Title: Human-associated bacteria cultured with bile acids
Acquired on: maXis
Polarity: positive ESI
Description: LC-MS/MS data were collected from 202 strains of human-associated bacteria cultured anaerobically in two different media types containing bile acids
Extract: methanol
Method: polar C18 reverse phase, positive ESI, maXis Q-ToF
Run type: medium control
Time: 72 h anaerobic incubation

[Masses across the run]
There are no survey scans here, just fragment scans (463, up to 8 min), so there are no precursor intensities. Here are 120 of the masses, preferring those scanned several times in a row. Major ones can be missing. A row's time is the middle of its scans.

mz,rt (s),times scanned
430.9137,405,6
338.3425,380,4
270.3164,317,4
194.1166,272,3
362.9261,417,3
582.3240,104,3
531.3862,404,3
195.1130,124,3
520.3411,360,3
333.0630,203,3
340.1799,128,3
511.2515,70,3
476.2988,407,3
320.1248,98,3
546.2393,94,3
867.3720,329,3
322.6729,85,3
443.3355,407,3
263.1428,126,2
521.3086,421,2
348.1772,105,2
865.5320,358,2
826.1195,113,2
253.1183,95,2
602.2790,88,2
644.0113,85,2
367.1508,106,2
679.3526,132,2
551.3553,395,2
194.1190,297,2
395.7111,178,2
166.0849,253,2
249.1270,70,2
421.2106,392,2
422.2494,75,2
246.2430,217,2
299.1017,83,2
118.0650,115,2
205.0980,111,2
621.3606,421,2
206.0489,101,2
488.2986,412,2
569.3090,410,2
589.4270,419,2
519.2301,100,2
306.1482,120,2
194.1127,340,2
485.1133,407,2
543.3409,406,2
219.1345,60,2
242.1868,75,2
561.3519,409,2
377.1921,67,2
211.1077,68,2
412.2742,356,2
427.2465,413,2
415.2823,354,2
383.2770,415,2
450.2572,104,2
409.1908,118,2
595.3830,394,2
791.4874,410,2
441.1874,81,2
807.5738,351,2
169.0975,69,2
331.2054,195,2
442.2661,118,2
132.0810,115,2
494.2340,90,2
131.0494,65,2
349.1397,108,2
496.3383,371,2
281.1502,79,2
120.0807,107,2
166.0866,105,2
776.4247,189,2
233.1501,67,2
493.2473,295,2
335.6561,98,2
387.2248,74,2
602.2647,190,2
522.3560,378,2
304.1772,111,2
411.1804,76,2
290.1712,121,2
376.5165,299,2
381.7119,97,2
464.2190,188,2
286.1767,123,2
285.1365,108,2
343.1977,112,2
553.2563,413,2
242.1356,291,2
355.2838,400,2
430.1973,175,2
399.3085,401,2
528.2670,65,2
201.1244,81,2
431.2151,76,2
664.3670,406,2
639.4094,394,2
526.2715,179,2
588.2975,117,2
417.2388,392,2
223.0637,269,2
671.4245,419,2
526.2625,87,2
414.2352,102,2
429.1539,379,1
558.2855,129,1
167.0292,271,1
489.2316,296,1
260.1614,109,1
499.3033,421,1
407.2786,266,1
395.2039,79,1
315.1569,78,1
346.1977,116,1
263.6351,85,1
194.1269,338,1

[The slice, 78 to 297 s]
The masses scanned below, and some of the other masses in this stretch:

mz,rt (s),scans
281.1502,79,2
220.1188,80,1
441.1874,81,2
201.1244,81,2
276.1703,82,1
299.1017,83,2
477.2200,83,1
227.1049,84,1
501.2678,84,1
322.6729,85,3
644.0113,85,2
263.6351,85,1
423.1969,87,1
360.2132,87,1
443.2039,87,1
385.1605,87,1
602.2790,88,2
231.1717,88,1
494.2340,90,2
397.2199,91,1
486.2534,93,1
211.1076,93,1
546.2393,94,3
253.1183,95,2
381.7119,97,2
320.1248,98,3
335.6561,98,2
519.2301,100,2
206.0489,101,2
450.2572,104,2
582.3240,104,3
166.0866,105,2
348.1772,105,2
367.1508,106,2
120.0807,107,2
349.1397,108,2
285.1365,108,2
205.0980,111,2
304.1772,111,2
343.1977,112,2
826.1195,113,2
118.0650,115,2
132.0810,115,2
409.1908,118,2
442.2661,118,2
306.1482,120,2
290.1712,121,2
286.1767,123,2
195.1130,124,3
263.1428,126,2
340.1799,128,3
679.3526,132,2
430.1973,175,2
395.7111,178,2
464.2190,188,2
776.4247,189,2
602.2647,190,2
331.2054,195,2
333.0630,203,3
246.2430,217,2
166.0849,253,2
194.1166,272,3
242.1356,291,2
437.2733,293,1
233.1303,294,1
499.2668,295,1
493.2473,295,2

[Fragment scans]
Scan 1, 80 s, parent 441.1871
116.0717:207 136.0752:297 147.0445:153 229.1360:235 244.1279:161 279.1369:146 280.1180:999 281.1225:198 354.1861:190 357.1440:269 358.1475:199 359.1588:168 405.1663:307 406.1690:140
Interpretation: Ion C20H29N2O9+, likely [M+H]+ of C20H28N2O9; structure open. (p = 0.90). Class: Carboxylic acids and derivatives.
Structure candidates for C20H28N2O9 [M+H]+, most likely first:
O=C(CNC(Cc1ccc(O)cc1)C(=O)N1CCCC1C(=O)O)C(O)C(O)C(O)CO (in silico) 7%
O=C(O)C1CCCN1C(=O)C(Cc1ccc(O)cc1)NCC1(O)OC(CO)C(O)C1O (in silico) 6%
none of these 87%
Assigned peaks:
136.0752 C8H10NO+
147.0445 C9H7O2+
279.1369 C19H19O2+
280.1180 C14H18NO5+
357.1440 C19H21N2O5+
358.1475 C16H24NO8+
359.1588 C19H23N2O5+
405.1663 C20H25N2O7+

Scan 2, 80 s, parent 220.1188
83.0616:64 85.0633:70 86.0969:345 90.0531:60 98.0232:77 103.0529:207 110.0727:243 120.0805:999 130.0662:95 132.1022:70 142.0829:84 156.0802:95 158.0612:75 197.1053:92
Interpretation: Likely pantothenic acid, CC(C)(CO)C(O)C(=O)NCCC(=O)O (C9H17NO5, [M+H]+). A better scan would help confirm this. (p = 0.72).
Structure candidates for C9H17NO5 [M+H]+, most likely first:
pantothenic acid, CC(C)(CO)C(O)C(=O)NCCC(=O)O 72%
none of these 28%
Assigned peaks:
86.0969 C5H12N+
98.0232 C4H4NO2+
120.0805 C8H10N+
132.1022 C6H14NO2+

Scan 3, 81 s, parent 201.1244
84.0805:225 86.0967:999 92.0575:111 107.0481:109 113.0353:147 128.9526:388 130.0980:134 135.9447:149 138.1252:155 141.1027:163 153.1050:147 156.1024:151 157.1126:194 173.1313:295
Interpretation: The ion is C9H17N2O3+. A better scan would help confirm this. (p = 0.91).
Assigned peaks:
84.0805 C5H10N+
86.0967 C5H12N+
107.0481 C7H7O+
113.0353 C4H5N2O2+
141.1027 C7H13N2O+
156.1024 C8H14NO2+

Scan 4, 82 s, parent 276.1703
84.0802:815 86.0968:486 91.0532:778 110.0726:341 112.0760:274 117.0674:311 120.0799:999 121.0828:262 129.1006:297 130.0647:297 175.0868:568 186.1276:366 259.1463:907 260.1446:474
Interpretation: The ion is C15H22N3O2+. A better scan would help confirm this.

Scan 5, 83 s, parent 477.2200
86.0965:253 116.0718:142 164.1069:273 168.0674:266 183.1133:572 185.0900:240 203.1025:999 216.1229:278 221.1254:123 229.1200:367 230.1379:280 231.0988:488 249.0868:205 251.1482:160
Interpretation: Ion C19H33N4O10+, likely [M+H]+ of C19H32N4O10; structure open. A better scan would help confirm this. (p = 0.90).
Assigned peaks:
86.0965 C5H12N+
164.1069 C10H14NO+
168.0674 C11H8N2+•
183.1133 C9H15N2O2+
203.1025 C8H15N2O4+
216.1229 C10H18NO4+
229.1200 C13H15N3O+•
230.1379 C11H20NO4+
231.0988 C9H15N2O5+
249.0868 C12H13N2O4+
251.1482 C11H23O6+

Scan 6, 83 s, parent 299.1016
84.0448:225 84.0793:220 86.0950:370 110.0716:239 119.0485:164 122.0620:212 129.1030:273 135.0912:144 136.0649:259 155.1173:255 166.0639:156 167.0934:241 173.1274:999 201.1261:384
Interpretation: Small ions: 135.0912 C8H11N2+, 129.1030 C6H13N2O+, 84.0448 C4H6NO+.

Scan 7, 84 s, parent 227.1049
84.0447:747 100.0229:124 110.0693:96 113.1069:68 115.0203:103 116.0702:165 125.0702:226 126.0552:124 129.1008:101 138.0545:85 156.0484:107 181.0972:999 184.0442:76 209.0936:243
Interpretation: Losses from the precursor: H2O to 209.0936. Small ions: 113.1069 C6H13N2+, 84.0447 C4H6NO+.

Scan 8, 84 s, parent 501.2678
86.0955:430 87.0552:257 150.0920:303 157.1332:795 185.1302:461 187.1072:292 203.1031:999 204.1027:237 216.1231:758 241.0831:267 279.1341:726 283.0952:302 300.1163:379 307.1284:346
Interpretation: Ion C21H37N6O8+, likely [M+H]+ of C21H36N6O8; structure open. (p = 0.84).
Assigned peaks:
86.0955 C5H12N+
87.0552 C3H7N2O+
150.0920 C9H12NO+
157.1332 C8H17N2O+
187.1072 C8H15N2O3+
204.1027 C12H14NO2+
279.1341 C14H19N2O4+
300.1163 C7H18N5O8+
307.1284 C15H19N2O5+

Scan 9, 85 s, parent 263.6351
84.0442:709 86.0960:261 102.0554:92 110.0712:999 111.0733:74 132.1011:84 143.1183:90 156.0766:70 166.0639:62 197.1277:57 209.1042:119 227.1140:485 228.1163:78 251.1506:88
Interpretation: No annotation.

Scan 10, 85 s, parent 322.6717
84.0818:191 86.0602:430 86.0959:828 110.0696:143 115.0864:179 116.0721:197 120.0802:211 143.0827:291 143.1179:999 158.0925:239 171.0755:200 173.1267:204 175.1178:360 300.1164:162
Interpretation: Small ions: 120.0802 C8H10N+, 115.0864 C5H11N2O+, 86.0959 C5H12N+, 86.0602 C4H8NO+.

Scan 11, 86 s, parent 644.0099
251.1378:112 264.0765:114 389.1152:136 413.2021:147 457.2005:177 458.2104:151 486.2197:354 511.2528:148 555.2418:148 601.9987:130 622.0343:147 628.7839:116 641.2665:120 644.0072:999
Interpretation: Losses from the precursor: C2H2O to 601.9987.

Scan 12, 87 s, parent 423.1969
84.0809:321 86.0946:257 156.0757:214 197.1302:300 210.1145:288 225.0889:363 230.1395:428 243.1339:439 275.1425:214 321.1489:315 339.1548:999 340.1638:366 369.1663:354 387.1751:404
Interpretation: Ion C17H31N2O10+, likely [M+H]+ of C17H30N2O10; structure open. A better scan would help confirm this. (p = 0.76).
Assigned peaks:
84.0809 C5H10N+
210.1145 C14H14N2+•
230.1395 C11H20NO4+
243.1339 C11H19N2O4+
339.1548 C16H23N2O6+
340.1638 C16H24N2O6+•
369.1663 C17H25N2O7+
387.1751 C17H27N2O8+

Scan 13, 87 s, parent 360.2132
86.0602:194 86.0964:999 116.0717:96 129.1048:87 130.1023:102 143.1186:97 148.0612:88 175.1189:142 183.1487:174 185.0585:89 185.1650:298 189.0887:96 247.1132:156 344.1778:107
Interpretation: Tentative composition C16H30N3O6+. (p = 0.86).
Structure candidates for C16H29N3O6 [M+H]+, most likely first:
Ile-Val-Glu, CCC(C)C(N)C(=O)NC(C(=O)NC(CCC(=O)O)C(=O)O)C(C)C 7%
Val-Ile-Glu, CCC(C)C(NC(=O)C(N)C(C)C)C(=O)NC(CCC(=O)O)C(=O)O 7%
Leu-Val-Glu, CC(C)CC(N)C(=O)NC(C(=O)NC(CCC(=O)O)C(=O)O)C(C)C 6%
Val-Leu-Glu, CC(C)CC(NC(=O)C(N)C(C)C)C(=O)NC(CCC(=O)O)C(=O)O 5%
none of these 75%
Assigned peaks:
86.0602 C4H8NO+
86.0964 C5H12N+
143.1186 C7H15N2O+
148.0612 C5H10NO4+
183.1487 C10H19N2O+
185.1650 C10H21N2O+

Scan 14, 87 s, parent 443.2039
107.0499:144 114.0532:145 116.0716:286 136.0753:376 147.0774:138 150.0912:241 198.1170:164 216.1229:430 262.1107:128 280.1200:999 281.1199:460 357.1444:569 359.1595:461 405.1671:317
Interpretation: Ion C20H31N2O9+, likely [M+H]+ of C20H30N2O9; structure open. (p = 0.71).
Structure candidates for C20H30N2O9 [M+H]+, most likely first:
CC(C)C(NC(=O)C(Cc1ccc(O)cc1)NCC(=O)C(O)C(O)C(O)CO)C(=O)O (in silico) 6%
CC(C)C(NC(=O)C(Cc1ccc(O)cc1)NCC1(O)OC(CO)C(O)C1O)C(=O)O (in silico) 5%
none of these 89%
Assigned peaks:
107.0499 C7H7O+
136.0753 C8H10NO+
150.0912 C9H12NO+
216.1229 C10H18NO4+
262.1107 C17H14N2O+•
280.1200 C17H16N2O2+•
357.1444 C19H21N2O5+
359.1595 C19H23N2O5+

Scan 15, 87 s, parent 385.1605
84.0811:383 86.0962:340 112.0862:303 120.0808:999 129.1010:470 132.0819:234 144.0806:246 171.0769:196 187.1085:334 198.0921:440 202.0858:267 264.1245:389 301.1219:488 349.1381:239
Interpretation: Tentative composition C17H25N2O8+. A better scan would help confirm this. (p = 0.75).
Assigned peaks:
84.0811 C5H10N+
86.0962 C5H12N+
120.0808 C8H10N+
144.0806 C10H10N+
171.0769 C7H11N2O3+
187.1085 C8H15N2O3+
198.0921 C13H12NO+
202.0858 C12H12NO2+
264.1245 C14H18NO4+
349.1381 C17H21N2O6+

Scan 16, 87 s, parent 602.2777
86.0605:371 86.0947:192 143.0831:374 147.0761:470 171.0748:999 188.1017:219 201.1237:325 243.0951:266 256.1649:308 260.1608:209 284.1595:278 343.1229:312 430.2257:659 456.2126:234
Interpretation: Ion C24H40N7O11+, likely [M+H]+ of C24H39N7O11; structure open. (p = 0.87). Class: Carboxylic acids and derivatives. A better scan would help confirm this.
Assigned peaks:
86.0605 C4H8NO+
147.0761 C5H11N2O3+
171.0748 C5H9N5O2+•
201.1237 C9H17N2O3+
256.1649 C12H22N3O3+
284.1595 C13H22N3O4+

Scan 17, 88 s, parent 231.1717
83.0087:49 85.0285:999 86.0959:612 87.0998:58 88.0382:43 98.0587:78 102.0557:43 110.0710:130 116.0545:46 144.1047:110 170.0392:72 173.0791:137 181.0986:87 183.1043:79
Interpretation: [M+H]+ of C11H22N2O3; a weak lead is ValylIsoleucine, CCC(C)C(NC(=O)C(N)C(C)C)C(=O)O or something close to it. A better scan would help confirm this. (p = 0.55).
Assigned peaks:
85.0285 C4H5O2+
86.0959 C5H12N+
102.0557 C4H8NO2+

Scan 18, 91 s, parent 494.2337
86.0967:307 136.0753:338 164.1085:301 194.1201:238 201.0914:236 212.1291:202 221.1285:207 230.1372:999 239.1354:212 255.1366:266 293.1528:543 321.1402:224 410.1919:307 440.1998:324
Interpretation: Tentative composition C20H36N3O11+. A better scan would help confirm this. (p = 0.71).
Assigned peaks:
86.0967 C5H12N+
136.0753 C8H10NO+
201.0914 C13H13O2+
212.1291 C11H18NO3+
221.1285 C12H17N2O2+
410.1919 C19H28N3O7+

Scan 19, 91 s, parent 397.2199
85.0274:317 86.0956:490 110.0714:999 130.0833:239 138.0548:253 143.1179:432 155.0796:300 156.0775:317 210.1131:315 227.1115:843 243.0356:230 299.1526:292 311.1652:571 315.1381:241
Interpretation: Tentative composition C17H29N6O5+. A better scan would help confirm this. (p = 0.72).
Assigned peaks:
86.0956 C5H12N+
110.0714 C5H8N3+
138.0548 C7H8NO2+
143.1179 C7H15N2O+
155.0796 C5H9N5O+•
156.0775 C6H10N3O2+
210.1131 C11H16NO3+

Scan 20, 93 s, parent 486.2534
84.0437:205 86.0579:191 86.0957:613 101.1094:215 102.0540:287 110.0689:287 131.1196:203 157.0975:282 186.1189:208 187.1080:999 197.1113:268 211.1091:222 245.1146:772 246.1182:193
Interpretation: Tentative composition C21H36N5O8+. A better scan would help confirm this. (p = 0.53).
Assigned peaks:
84.0437 C4H6NO+
86.0957 C5H12N+
102.0540 C4H8NO2+
157.0975 C7H13N2O2+
187.1080 C8H15N2O3+
211.1091 C13H13N3+•
245.1146 C10H17N2O5+

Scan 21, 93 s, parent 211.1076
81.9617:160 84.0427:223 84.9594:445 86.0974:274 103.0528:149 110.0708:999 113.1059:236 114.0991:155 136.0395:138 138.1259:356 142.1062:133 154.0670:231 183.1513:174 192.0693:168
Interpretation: Tentative composition C10H15N2O3+. Some main peaks are unassigned, so the spectrum may be mixed.

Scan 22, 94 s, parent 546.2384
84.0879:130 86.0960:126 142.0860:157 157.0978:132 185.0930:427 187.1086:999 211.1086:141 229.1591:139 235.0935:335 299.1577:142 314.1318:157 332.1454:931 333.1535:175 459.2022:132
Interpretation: Tentative composition C22H36N5O11+. A better scan would help confirm this. (p = 0.76).
Assigned peaks:
86.0960 C5H12N+
142.0860 C7H12NO2+
157.0978 C7H13N2O2+
185.0930 C8H13N2O3+
187.1086 C8H15N2O3+
211.1086 C10H15N2O3+
229.1591 C16H21O+
235.0935 C8H15N2O6+
332.1454 C13H22N3O7+
333.1535 C15H25O8+

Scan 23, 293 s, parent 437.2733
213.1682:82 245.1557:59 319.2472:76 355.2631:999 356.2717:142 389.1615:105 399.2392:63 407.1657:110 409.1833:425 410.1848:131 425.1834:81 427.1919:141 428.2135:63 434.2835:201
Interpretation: Tentative composition C25H41O4S+. A better scan would help confirm this. (p = 0.73).
Assigned peaks:
213.1682 C13H25S+
245.1557 C13H25O2S+
319.2472 C21H35S+
355.2631 C24H35O2+
356.2717 C24H36O2+•

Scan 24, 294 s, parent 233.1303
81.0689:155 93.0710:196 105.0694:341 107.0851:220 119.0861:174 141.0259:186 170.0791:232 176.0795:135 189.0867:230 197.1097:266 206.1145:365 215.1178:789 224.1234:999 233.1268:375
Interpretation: Losses from the precursor: 2 H2O to 197.1097. Small ions: 119.0861 C9H11+, 107.0851 C8H11+, 105.0694 C8H9+, 81.0689 C6H9+.

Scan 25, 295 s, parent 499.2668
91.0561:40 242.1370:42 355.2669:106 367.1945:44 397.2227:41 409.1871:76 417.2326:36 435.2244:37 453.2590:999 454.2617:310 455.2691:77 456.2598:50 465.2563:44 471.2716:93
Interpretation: Tentative composition C27H40NaO7+. (p = 0.77).
Structure candidates for C27H40O7 [M+Na]+, most likely first:
CC(CCC=O)C1CCC2C3C(OC=O)CC4CC(OC=O)CCC4(C)C3CC(OC=O)C12C 7%
COC(=O)CCC(C)C1CCC2C3C(OC=O)CC4CC(=O)CCC4(C)C3CC(OC=O)C12C 3%
none of these 90%
Assigned peaks:
397.2227 C21H33O7+
453.2590 C26H38NaO5+
471.2716 C26H40NaO6+

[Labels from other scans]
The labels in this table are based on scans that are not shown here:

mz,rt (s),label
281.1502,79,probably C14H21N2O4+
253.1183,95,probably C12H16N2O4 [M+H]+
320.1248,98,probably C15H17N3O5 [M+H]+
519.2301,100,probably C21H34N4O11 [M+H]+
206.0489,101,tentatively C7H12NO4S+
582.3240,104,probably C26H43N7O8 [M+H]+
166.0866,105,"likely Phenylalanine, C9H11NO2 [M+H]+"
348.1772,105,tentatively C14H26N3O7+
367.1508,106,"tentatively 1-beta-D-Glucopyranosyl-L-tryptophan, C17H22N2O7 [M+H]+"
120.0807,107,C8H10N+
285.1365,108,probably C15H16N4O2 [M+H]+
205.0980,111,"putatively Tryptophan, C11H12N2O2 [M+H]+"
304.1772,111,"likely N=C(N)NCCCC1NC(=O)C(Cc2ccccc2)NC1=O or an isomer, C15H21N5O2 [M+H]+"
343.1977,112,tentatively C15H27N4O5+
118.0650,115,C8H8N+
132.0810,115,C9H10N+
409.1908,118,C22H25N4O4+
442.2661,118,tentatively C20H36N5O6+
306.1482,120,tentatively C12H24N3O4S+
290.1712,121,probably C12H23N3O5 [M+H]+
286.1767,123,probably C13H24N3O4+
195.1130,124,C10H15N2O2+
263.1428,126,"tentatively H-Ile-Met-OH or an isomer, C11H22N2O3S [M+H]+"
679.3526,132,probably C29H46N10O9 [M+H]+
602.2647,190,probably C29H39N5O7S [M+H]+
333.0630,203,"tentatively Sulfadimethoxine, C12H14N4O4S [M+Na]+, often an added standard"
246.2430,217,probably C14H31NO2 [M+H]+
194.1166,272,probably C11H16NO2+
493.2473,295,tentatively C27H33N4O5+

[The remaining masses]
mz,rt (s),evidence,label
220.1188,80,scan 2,"likely pantothenic acid, C9H17NO5 [M+H]+"
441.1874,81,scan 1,probably C20H28N2O9 [M+H]+
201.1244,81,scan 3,probably C9H17N2O3+
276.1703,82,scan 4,probably C15H22N3O2+
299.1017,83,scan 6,unassigned
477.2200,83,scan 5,probably C19H32N4O10 [M+H]+
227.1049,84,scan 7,unassigned
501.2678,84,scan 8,probably C21H36N6O8 [M+H]+
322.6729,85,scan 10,unassigned
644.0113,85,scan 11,unassigned
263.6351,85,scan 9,unassigned
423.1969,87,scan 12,probably C17H30N2O10 [M+H]+
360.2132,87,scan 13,tentatively C16H30N3O6+
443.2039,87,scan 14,probably C20H30N2O9 [M+H]+
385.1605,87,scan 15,tentatively C17H25N2O8+
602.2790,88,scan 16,probably C24H39N7O11 [M+H]+
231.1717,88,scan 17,"tentatively ValylIsoleucine or an isomer, C11H22N2O3 [M+H]+"
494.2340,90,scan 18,tentatively C20H36N3O11+
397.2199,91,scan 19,tentatively C17H29N6O5+
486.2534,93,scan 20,tentatively C21H36N5O8+
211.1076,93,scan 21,tentatively C10H15N2O3+ (the spectrum may be mixed)
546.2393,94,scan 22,tentatively C22H36N5O11+
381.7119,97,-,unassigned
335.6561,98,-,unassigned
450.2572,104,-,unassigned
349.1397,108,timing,probably [M+H-H2O]+ of the molecule that gives 367.1508 (tentatively 1-beta-D-Glucopyranosyl-L-tryptophan)
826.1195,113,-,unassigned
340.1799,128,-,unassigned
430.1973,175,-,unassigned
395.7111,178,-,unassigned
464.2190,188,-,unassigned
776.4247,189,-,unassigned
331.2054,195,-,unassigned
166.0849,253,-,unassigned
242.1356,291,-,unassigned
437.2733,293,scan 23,tentatively C25H41O4S+
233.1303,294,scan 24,unassigned
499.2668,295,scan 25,tentatively C27H40NaO7+

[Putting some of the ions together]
- At 106 s, 2 masses probably come from one molecule, tentatively 1-beta-D-Glucopyranosyl-L-tryptophan (C17H22N2O7): 367.1508 [M+H]+ and 349.1397 [M+H-H2O]+.